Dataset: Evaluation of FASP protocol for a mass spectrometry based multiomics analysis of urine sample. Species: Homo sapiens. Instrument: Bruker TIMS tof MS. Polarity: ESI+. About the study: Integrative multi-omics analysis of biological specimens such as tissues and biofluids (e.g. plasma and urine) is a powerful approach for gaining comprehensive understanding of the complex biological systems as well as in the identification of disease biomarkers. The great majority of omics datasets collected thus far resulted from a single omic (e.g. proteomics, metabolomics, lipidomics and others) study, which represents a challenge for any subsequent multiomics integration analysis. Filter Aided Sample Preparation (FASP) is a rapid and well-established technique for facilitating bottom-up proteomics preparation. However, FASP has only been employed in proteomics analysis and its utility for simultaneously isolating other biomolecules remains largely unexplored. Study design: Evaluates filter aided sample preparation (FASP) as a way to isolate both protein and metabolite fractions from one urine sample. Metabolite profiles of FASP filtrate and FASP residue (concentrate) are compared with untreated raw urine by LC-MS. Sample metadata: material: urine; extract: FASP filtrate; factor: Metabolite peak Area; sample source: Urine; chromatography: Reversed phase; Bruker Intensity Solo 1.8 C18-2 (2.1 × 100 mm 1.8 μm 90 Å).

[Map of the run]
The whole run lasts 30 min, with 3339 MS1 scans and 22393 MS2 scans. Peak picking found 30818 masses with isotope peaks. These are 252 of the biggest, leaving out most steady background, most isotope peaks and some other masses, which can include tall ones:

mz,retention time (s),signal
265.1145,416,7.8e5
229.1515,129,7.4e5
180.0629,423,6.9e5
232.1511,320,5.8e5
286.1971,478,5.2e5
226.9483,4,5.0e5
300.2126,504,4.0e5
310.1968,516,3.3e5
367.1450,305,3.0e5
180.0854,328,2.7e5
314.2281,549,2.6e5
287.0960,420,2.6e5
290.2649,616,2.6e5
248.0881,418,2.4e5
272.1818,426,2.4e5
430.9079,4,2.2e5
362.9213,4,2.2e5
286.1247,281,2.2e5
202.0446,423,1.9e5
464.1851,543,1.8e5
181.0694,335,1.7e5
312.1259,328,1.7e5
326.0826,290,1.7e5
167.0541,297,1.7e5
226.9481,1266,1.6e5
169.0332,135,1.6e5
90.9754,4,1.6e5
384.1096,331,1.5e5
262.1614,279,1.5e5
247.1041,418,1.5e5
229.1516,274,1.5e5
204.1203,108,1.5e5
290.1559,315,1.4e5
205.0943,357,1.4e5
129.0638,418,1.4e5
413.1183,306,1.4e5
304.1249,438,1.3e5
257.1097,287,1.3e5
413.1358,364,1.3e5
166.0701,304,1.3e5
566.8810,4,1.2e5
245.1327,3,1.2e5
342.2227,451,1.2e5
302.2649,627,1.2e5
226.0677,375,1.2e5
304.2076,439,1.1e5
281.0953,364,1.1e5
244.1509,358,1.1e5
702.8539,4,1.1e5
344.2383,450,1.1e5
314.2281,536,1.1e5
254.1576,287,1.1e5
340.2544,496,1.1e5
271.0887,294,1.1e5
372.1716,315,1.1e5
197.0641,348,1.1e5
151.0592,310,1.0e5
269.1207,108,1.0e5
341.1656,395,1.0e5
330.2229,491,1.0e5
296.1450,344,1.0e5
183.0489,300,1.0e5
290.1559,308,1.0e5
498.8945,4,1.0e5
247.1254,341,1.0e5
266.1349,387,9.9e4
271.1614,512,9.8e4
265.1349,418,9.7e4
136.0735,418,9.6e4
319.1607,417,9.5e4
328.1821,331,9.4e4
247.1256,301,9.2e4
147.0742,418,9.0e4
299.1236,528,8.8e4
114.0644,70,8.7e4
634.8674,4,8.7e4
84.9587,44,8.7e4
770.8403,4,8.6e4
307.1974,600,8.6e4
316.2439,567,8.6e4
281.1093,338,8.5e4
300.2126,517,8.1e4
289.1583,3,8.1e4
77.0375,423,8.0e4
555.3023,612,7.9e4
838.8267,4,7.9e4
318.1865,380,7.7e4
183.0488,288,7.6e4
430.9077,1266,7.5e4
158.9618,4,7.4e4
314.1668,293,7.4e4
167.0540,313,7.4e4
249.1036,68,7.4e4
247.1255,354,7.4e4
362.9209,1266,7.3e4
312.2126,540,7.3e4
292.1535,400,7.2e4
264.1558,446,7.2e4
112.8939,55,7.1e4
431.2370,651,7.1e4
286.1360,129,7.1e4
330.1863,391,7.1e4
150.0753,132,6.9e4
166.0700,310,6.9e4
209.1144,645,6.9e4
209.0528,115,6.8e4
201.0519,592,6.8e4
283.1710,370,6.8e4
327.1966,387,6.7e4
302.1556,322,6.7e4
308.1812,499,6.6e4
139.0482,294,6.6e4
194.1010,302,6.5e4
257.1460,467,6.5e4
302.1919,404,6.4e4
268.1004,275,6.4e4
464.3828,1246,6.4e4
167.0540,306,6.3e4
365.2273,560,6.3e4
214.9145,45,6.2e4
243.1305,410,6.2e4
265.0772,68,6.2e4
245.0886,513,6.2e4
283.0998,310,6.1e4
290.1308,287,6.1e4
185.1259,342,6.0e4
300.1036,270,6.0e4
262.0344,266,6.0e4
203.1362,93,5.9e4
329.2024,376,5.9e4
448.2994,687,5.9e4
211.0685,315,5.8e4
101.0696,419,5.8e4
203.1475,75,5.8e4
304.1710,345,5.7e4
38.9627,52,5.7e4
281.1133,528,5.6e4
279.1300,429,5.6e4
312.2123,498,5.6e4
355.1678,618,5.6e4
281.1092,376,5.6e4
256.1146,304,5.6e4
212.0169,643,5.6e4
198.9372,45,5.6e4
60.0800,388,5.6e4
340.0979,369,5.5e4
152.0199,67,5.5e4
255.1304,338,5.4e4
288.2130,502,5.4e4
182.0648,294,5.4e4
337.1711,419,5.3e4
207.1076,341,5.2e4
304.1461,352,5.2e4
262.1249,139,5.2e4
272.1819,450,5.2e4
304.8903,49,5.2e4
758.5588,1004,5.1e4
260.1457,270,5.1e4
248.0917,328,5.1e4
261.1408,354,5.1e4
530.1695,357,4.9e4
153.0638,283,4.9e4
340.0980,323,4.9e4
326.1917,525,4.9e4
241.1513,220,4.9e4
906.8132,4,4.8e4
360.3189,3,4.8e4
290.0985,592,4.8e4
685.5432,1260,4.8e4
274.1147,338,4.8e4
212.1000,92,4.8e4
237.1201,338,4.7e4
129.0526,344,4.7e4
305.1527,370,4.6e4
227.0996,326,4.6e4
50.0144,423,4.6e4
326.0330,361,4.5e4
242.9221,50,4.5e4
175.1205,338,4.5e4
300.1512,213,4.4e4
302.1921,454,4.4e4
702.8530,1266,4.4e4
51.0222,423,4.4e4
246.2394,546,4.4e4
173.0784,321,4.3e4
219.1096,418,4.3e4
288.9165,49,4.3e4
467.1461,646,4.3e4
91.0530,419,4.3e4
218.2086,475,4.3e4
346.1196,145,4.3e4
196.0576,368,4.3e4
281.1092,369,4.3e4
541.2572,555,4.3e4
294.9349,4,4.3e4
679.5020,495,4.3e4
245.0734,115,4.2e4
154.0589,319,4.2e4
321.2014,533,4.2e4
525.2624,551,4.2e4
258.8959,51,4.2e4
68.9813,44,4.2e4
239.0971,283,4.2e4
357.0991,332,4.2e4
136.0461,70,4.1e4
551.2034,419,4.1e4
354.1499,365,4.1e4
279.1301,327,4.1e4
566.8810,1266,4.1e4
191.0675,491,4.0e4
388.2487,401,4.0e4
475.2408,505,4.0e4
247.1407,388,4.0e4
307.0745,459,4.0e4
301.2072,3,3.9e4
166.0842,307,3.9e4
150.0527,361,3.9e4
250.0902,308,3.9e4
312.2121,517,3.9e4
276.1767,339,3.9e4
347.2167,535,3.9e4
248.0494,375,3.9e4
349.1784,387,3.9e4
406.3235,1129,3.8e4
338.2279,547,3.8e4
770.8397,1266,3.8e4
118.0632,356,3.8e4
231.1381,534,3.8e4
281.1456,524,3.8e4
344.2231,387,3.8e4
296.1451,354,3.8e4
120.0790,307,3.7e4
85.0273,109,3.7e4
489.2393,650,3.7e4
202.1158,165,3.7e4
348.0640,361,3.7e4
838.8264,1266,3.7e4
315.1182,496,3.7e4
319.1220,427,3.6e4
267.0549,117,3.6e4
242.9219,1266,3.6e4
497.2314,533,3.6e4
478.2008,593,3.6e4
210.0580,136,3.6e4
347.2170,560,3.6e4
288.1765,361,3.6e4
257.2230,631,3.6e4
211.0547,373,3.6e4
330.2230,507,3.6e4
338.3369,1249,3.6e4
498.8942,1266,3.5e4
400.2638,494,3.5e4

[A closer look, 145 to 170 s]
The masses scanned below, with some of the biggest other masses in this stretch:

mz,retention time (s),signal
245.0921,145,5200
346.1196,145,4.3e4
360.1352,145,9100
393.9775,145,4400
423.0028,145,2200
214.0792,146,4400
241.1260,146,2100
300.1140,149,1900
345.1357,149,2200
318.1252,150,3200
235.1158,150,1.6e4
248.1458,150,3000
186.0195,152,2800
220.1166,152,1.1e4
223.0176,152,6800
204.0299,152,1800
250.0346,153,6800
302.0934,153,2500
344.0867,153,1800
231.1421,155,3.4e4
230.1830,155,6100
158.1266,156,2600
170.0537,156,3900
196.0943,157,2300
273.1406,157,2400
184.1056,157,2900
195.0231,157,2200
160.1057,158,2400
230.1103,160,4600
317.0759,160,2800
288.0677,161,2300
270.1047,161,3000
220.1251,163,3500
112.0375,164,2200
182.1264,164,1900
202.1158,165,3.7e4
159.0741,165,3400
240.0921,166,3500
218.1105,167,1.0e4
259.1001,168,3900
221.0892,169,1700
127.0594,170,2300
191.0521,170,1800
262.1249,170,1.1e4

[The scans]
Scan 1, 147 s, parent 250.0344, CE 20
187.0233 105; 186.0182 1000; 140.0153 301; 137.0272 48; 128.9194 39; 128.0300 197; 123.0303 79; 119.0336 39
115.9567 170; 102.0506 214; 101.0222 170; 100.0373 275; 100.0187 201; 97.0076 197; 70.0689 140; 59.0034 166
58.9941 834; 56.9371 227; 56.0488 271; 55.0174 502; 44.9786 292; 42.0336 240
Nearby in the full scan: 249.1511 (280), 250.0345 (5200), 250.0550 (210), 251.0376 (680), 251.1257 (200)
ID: Best ion formula, uncertain: C8H12NO6S+. This scan alone may not settle the call.
Assigned peaks: 42.0336 C2H4N+ | 44.9786 CHS+ | 55.0174 C3H3O+ (C5H9NO5S lost) | 56.0488 C3H6N+ (C5H6O6S lost) | 58.9941 C2H3S+ (C6H9NO6 lost) | 100.0373 C4H6NO2+ (C4H6O4S lost) | 101.0222 C4H5O3+ (C4H7NO3S lost) | 137.0272 C4H9O3S+ (C4H3NO3 lost) | 140.0153 C6H6NOS+ (C2H6O5 lost)

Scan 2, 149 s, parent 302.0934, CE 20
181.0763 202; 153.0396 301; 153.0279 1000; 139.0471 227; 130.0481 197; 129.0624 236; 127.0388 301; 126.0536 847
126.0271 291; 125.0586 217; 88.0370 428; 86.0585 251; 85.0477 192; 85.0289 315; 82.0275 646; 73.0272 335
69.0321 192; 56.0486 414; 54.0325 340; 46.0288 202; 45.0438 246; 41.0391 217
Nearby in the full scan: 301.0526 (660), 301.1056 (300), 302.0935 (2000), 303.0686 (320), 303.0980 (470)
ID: Best ion formula, uncertain: C11H16N3O7+. This scan alone may not settle the call.
Assigned peaks: 41.0391 C3H5+ | 46.0288 CH4NO+ | 54.0325 C3H4N+ | 56.0486 C3H6N+ | 69.0321 C4H5O+ | 73.0272 C3H5O2+ | 82.0275 C4H4NO+ | 85.0289 C4H5O2+ | 86.0585 C4H8NO+ | 88.0370 C3H6NO2+ | 125.0586 C7H9O2+ (C4H7N3O5 lost) | 126.0536 C6H8NO2+ (C5H8N2O5 lost) | 127.0388 C6H7O3+ (C5H9N3O4 lost) | 130.0481 C5H8NO3+ (C6H8N2O4 lost) | 153.0279 C6H5N2O3+ (C5H11NO4 lost) | 153.0396 C4H9O6+ (C7H7N3O lost)
Possible structures for C11H15N3O7 [M+H]+ (probability): 5-Carbamoylmethyl uridine, NC(=O)Cc1cn(C2OC(CO)C(O)C2O)c(=O)[nH]c1=O: 0.31 | O=CNCc1cn(C2OC(CO)C(O)C2O)c(=O)[nH]c1=O: 0.04 | none of these: 0.65

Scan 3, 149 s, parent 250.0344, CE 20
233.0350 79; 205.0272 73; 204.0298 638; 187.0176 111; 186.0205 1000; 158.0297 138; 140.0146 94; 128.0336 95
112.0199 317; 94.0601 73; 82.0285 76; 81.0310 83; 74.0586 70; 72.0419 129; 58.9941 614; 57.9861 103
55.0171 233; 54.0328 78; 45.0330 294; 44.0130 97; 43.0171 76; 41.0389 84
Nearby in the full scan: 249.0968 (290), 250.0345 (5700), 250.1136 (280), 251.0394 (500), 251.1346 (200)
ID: Best ion formula, uncertain: C8H12NO6S+. This scan alone may not settle the call.
Assigned peaks: 41.0389 C3H5+ | 43.0171 C2H3O+ | 44.0130 CH2NO+ | 45.0330 C2H5O+ | 54.0328 C3H4N+ (C5H8O6S lost) | 55.0171 C3H3O+ (C5H9NO5S lost) | 58.9941 C2H3S+ (C6H9NO6 lost) | 74.0586 C3H8NO+ (C5H4O5S lost) | 82.0285 C4H4NO+ (C4H8O5S lost) | 112.0199 C5H6NS+ (C3H6O6 lost) | 128.0336 C5H6NO3+ (C3H6O3S lost) | 140.0146 C6H6NOS+ (C2H6O5 lost) | 186.0205 C7H8NO3S+ (CH2O2 + H2O lost) | 204.0298 C7H10NO4S+ (CH2O2 lost)

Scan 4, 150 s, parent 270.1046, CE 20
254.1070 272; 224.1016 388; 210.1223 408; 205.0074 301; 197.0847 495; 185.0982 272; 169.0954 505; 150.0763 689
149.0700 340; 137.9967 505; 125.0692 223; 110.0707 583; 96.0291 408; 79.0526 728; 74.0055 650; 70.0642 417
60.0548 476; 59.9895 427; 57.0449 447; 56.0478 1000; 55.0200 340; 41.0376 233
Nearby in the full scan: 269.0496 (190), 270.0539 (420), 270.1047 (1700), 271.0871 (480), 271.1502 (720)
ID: Ion formula C9H17N3NaO5+; adduct and structure open. This ion alone may not settle the call.
Assigned peaks: 41.0376 C3H5+ | 56.0478 C3H6N+ | 57.0449 C2H5N2+ | 70.0642 C4H8N+ | 96.0291 CH6NO4+ (C8H11N2NaO lost) | 110.0707 C5H8N3+ (C4H9NaO5 lost) | 149.0700 C8H9N2O+ | 150.0763 C5H12NO4+ (C4H5N2NaO lost) | 224.1016 C8H15N3NaO3+ (CH2O2 lost)

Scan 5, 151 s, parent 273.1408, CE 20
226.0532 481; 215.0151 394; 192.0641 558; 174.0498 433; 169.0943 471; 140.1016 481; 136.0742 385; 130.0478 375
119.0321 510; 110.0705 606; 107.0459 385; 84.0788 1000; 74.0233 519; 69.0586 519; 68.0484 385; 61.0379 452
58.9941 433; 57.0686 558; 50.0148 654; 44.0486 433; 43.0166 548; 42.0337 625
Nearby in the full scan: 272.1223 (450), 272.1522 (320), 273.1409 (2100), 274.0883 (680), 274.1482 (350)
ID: By mass alone: 84.0788 C5H10N+, 74.0233 C2H4NO2+, 57.0686 C4H9+, 44.0486 C2H6N+, 43.0166 C2H3O+, 42.0337 C2H4N+. Formula: undetermined. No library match.

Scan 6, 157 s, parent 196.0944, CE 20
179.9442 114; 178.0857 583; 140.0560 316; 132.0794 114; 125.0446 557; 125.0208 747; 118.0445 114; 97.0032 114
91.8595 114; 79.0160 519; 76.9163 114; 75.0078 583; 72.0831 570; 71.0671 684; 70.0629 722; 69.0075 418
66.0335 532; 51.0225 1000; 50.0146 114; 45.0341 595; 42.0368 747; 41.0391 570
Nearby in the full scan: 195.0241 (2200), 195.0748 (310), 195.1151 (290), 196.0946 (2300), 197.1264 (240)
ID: Best ion formula, uncertain: C10H14NO3+. This scan alone may not settle the call.
Assigned peaks: 41.0391 C3H5+ (C7H9NO3 lost) | 45.0341 C2H5O+ (C8H9NO2 lost) | 51.0225 C4H3+ (C6H11NO3 lost) | 66.0335 C4H4N+ (C6H10O3 lost) | 70.0629 C4H8N+ (C6H6O3 lost) | 75.0078 C2H3O3+ (C8H11N lost) | 79.0160 C5H3O+ (C5H11NO2 lost) | 125.0208 C6H5O3+ (C4H9N lost) | 132.0794 C9H10N+ (CH2O2 + H2O lost) | 178.0857 C10H12NO2+ (H2O lost)

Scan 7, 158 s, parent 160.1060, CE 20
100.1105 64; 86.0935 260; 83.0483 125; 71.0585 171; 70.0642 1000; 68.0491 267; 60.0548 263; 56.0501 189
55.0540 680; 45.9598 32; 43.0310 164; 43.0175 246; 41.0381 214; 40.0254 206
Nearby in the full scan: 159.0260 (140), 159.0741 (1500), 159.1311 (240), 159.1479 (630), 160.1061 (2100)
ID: Likely formula C6H13N3O2 ([M+H]+, ion C6H14N3O2+). This scan alone may not settle the call.
Assigned peaks: 41.0381 C3H5+ (C3H9N3O2 lost) | 43.0175 C2H3O+ (C4H11N3O lost) | 55.0540 C4H7+ (C2H7N3O2 lost) | 56.0501 C3H6N+ (C3H8N2O2 lost) | 68.0491 C4H6N+ (C2H8N2O2 lost) | 70.0642 C4H8N+ (C2H6N2O2 lost) | 71.0585 C3H7N2+ (C3H7NO2 lost) | 83.0483 C5H7O+ (CH7N3O lost)
Possible structures for C6H13N3O2 [M+H]+ (probability): delta-guanidinovaleric acid, N=C(N)NCCCCC(=O)O: 0.26 | none of these: 0.74

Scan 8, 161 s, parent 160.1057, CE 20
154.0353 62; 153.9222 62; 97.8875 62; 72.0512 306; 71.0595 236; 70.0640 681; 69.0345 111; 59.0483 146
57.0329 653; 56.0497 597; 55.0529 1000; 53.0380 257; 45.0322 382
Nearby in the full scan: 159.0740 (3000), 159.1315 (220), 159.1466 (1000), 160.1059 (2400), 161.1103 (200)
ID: Likely formula C6H13N3O2 ([M+H]+, ion C6H14N3O2+). This scan alone may not settle the call.
Assigned peaks: 45.0322 C2H5O+ (C4H9N3O lost) | 53.0380 C4H5+ (C2H9N3O2 lost) | 55.0529 C4H7+ (C2H7N3O2 lost) | 56.0497 C3H6N+ (C3H8N2O2 lost) | 57.0329 C3H5O+ (C3H9N3O lost) | 59.0483 C3H7O+ (C3H7N3O lost) | 69.0345 C4H5O+ (C2H9N3O lost) | 70.0640 C4H8N+ (C2H6N2O2 lost) | 71.0595 C3H7N2+ (C3H7NO2 lost)
Possible structures for C6H13N3O2 [M+H]+ (probability): delta-guanidinovaleric acid, N=C(N)NCCCCC(=O)O: 0.26 | none of these: 0.74

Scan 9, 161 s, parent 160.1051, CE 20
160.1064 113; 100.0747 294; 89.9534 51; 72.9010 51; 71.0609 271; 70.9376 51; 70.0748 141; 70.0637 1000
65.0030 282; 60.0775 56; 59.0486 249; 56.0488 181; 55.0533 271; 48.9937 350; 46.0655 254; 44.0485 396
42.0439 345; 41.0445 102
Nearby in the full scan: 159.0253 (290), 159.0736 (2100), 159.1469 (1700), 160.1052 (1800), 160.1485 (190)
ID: Likely formula C6H13N3O2 ([M+H]+, ion C6H14N3O2+). This scan alone may not settle the call.
Assigned peaks: 44.0485 C2H6N+ (C4H8N2O2 lost) | 46.0655 C2H8N+ (C4H6N2O2 lost) | 55.0533 C4H7+ (C2H7N3O2 lost) | 56.0488 C3H6N+ (C3H8N2O2 lost) | 59.0486 C3H7O+ (C3H7N3O lost) | 65.0030 C4HO+ | 70.0637 C4H8N+ (C2H6N2O2 lost) | 71.0609 C3H7N2+ (C3H7NO2 lost) | 100.0747 C5H10NO+ (CH4N2O lost) | 160.1064 C6H14N3O2+ precursor
Possible structures for C6H13N3O2 [M+H]+ (probability): delta-guanidinovaleric acid, N=C(N)NCCCCC(=O)O: 0.23 | none of these: 0.77

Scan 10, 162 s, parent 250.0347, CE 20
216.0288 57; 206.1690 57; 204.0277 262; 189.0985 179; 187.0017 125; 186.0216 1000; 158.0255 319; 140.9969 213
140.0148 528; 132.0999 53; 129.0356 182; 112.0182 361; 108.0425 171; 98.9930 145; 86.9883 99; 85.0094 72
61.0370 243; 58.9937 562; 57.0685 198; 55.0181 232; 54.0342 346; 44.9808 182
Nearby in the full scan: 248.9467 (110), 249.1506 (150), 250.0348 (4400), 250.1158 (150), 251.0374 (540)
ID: Best ion formula, uncertain: C8H12NO6S+. This scan alone may not settle the call.
Assigned peaks: 44.9808 CHS+ | 54.0342 C3H4N+ (C5H8O6S lost) | 55.0181 C3H3O+ (C5H9NO5S lost) | 57.0685 C4H9+ (C4H3NO6S lost) | 58.9937 C2H3S+ (C6H9NO6 lost) | 85.0094 C4H5S+ (C4H7NO6 lost) | 86.9883 C3H3OS+ (C5H9NO5 lost) | 108.0425 C6H6NO+ (C2H6O5S lost) | 129.0356 C6H9OS+ (C2H3NO5 lost) | 140.0148 C6H6NOS+ (C2H6O5 lost) | 158.0255 C6H8NO2S+ (C2H4O4 lost) | 186.0216 C7H8NO3S+ (CH2O2 + H2O lost)

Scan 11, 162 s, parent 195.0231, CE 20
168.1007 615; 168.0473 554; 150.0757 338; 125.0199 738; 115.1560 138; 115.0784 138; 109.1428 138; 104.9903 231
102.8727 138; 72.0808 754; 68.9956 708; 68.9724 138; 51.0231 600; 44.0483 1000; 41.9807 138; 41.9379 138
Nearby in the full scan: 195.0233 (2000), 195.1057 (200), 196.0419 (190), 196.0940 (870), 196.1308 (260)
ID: Best ion formula, uncertain: C7H8NaO5+. This ion alone may not settle the call. Some main peaks are unassigned, so the spectrum may be mixed.

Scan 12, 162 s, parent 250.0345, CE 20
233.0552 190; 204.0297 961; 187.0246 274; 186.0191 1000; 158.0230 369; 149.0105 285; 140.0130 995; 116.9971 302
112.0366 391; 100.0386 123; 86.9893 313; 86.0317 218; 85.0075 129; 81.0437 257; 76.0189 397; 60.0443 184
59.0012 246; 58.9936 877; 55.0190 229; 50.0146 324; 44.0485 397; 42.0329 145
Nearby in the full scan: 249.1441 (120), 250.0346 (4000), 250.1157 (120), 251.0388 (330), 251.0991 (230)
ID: Best ion formula, uncertain: C8H12NO6S+. This scan alone may not settle the call.
Assigned peaks: 42.0329 C2H4N+ | 44.0485 C2H6N+ | 55.0190 C3H3O+ (C5H9NO5S lost) | 58.9936 C2H3S+ (C6H9NO6 lost) | 60.0443 C2H6NO+ (C6H6O5S lost) | 86.9893 C3H3OS+ (C5H9NO5 lost) | 100.0386 C4H6NO2+ (C4H6O4S lost) | 186.0191 C7H8NO3S+ (CH2O2 + H2O lost) | 204.0297 C7H10NO4S+ (CH2O2 lost)

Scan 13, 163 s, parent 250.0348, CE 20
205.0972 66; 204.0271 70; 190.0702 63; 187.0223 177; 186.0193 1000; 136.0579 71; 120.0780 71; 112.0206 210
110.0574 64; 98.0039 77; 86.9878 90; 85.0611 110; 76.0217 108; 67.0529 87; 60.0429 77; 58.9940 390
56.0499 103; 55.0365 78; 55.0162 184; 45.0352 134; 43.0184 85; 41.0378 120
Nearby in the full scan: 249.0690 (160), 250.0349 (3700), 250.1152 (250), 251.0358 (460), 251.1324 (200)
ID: Best ion formula, uncertain: C8H12NO6S+. This scan alone may not settle the call.
Assigned peaks: 41.0378 C3H5+ | 43.0184 C2H3O+ | 55.0162 C3H3O+ (C5H9NO5S lost) | 56.0499 C3H6N+ (C5H6O6S lost) | 58.9940 C2H3S+ (C6H9NO6 lost) | 60.0429 C2H6NO+ (C6H6O5S lost) | 67.0529 C5H7+ (C3H5NO6S lost) | 76.0217 C2H6NS+ (C6H6O6 lost) | 86.9878 C3H3OS+ (C5H9NO5 lost) | 98.0039 C4H4NS+ (C4H8O6 lost) | 112.0206 C5H6NS+ (C3H6O6 lost) | 136.0579 C4H10NO4+ (C4H2O2S lost) | 186.0193 C7H8NO3S+ (CH2O2 + H2O lost) | 190.0702 C7H12NO5+ (COS lost)

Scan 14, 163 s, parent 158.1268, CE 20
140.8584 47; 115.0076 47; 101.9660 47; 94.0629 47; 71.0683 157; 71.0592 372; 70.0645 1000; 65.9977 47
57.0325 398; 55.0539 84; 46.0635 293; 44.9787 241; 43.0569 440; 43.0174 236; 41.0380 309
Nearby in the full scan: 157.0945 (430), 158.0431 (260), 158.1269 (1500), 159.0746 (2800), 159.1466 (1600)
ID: Likely formula C7H15N3O ([M+H]+, ion C7H16N3O+).
Assigned peaks: 41.0380 C3H5+ (C4H11N3O lost) | 43.0174 C2H3O+ (C5H13N3 lost) | 46.0635 C2H8N+ (C5H8N2O lost) | 55.0539 C4H7+ (C3H9N3O lost) | 57.0325 C3H5O+ (C4H11N3 lost) | 65.9977 C3NO+ | 70.0645 C4H8N+ (C3H8N2O lost) | 71.0592 C3H7N2+ (C4H9NO lost) | 94.0629 C6H8N+

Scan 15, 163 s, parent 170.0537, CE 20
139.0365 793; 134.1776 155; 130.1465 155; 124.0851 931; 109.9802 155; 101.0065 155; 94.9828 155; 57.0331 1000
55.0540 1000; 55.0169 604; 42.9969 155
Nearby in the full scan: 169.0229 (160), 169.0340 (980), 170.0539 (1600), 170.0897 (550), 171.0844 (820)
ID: By mass alone: 57.0331 C3H5O+, 55.0169 C3H3O+. Formula: undetermined. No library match.

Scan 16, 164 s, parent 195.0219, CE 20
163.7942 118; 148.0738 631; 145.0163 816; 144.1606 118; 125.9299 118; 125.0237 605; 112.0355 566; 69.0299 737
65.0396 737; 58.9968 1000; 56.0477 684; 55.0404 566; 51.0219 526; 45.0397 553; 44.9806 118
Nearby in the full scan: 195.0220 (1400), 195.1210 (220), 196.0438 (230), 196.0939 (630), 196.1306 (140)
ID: By mass alone: 65.0396 C5H5+. Formula: undetermined. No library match.

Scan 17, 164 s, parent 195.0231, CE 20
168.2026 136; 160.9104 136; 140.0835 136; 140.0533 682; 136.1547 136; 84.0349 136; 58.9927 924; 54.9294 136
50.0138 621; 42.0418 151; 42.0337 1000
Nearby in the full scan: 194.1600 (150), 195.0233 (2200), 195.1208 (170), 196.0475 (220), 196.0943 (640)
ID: Best ion formula, uncertain: C7H8NaO5+. This ion alone may not settle the call. Some main peaks are unassigned, so the spectrum may be mixed.

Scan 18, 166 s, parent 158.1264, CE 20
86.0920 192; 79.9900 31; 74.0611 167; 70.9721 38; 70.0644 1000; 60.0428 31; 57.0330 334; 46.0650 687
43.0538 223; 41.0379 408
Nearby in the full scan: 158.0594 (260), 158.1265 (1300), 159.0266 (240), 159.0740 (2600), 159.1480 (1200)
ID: Ion formula C7H16N3O+; adduct and structure open. This scan alone may not settle the call.
Assigned peaks: 41.0379 C3H5+ (C4H11N3O lost) | 43.0538 C3H7+ (C4H9N3O lost) | 46.0650 C2H8N+ (C5H8N2O lost) | 57.0330 C3H5O+ (C4H11N3 lost) | 70.0644 C4H8N+ (C3H8N2O lost) | 74.0611 C3H8NO+ (C4H8N2 lost)

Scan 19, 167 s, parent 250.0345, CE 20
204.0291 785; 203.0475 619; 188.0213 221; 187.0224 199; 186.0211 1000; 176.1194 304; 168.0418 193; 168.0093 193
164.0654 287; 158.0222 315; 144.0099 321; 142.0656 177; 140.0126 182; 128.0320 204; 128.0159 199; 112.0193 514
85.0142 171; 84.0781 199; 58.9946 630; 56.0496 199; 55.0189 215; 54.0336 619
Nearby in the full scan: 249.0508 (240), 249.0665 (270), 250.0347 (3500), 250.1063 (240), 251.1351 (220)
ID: Best ion formula, uncertain: C8H12NO6S+. This scan alone may not settle the call.
Assigned peaks: 54.0336 C3H4N+ (C5H8O6S lost) | 55.0189 C3H3O+ (C5H9NO5S lost) | 56.0496 C3H6N+ (C5H6O6S lost) | 58.9946 C2H3S+ (C6H9NO6 lost) | 128.0159 C5H6NOS+ (C3H6O5 lost) | 128.0320 C5H6NO3+ (C3H6O3S lost) | 144.0099 C5H6NO2S+ (C3H6O4 lost) | 168.0093 C7H6NO2S+ | 186.0211 C7H8NO3S+ (CH2O2 + H2O lost) | 204.0291 C7H10NO4S+ (CH2O2 lost)

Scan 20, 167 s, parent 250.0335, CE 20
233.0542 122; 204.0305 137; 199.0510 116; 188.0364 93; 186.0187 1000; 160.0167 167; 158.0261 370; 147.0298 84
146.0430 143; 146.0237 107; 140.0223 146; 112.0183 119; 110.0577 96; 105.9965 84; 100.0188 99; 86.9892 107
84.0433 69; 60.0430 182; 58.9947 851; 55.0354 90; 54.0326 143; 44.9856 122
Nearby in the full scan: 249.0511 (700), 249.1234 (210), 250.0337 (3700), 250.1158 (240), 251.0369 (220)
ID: Best ion formula, uncertain: C8H12NO6S+. This scan alone may not settle the call.
Assigned peaks: 54.0326 C3H4N+ (C5H8O6S lost) | 58.9947 C2H3S+ (C6H9NO6 lost) | 60.0430 C2H6NO+ (C6H6O5S lost) | 84.0433 C4H6NO+ (C4H6O5S lost) | 86.9892 C3H3OS+ (C5H9NO5 lost) | 105.9965 C2H4NO2S+ (C6H8O4 lost) | 110.0577 C6H8NO+ (C2H4O5S lost) | 146.0430 C5H8NO4+ (C3H4O2S lost) | 147.0298 C5H7O5+ (C3H5NOS lost) | 158.0261 C6H8NO2S+ (C2H4O4 lost) | 188.0364 C7H10NO3S+ (CH2O3 lost) | 204.0305 C7H10NO4S+ (CH2O2 lost)

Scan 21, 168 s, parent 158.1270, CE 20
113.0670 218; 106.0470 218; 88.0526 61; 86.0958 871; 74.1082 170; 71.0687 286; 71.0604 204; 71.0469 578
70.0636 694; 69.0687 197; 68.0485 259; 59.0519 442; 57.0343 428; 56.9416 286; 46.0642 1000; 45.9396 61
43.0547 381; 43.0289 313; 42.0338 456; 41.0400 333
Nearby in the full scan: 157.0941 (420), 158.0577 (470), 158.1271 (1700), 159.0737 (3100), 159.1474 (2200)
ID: Ion formula C7H16N3O+; adduct and structure open. This scan alone may not settle the call.
Assigned peaks: 41.0400 C3H5+ (C4H11N3O lost) | 42.0338 C2H4N+ (C5H12N2O lost) | 43.0547 C3H7+ (C4H9N3O lost) | 46.0642 C2H8N+ (C5H8N2O lost) | 57.0343 C3H5O+ (C4H11N3 lost) | 68.0485 C4H6N+ (C3H10N2O lost) | 69.0687 C5H9+ (C2H7N3O lost) | 70.0636 C4H8N+ (C3H8N2O lost) | 71.0604 C3H7N2+ (C4H9NO lost) | 86.0958 C5H12N+ (C2H4N2O lost)

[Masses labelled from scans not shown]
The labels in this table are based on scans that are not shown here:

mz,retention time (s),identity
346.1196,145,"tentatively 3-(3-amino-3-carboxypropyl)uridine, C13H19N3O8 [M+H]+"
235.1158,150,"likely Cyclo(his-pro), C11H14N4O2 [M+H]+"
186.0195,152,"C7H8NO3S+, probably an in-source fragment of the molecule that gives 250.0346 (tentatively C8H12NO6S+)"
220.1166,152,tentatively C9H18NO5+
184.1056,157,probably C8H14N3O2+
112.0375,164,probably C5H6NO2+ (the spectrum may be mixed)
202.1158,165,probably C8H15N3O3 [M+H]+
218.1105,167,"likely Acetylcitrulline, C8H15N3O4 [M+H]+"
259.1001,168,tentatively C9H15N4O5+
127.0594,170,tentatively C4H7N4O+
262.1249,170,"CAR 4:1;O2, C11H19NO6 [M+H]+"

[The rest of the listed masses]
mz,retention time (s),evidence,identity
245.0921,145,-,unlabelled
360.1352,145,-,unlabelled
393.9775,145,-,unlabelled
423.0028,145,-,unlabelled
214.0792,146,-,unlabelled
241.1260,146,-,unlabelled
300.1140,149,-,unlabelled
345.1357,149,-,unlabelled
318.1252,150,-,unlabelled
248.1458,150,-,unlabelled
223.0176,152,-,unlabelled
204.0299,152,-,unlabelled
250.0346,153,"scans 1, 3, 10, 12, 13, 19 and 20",tentatively C8H12NO6S+
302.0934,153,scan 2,tentatively C11H16N3O7+
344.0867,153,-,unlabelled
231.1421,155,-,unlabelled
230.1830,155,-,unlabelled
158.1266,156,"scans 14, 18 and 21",probably C7H15N3O [M+H]+
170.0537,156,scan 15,unlabelled
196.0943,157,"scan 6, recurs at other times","tentatively C10H14NO3+ (perhaps background, or a peak's tail)"
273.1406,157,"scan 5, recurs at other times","unlabelled (perhaps background, or a peak's tail)"
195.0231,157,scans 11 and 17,tentatively C7H8NaO5+ (the spectrum may be mixed)
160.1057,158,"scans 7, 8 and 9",probably C6H13N3O2 [M+H]+
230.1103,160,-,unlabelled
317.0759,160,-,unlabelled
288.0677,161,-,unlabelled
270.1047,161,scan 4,probably C9H17N3NaO5+
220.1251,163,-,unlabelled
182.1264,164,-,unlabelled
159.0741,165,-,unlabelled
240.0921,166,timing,probably [M+Na]+ of the molecule that gives 218.1105 (likely Acetylcitrulline)
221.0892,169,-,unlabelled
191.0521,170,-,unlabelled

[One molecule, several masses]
- At 167 s, 2 masses probably come from one molecule, likely Acetylcitrulline (C8H15N3O4): 218.1105 [M+H]+ and 240.0921 [M+Na]+.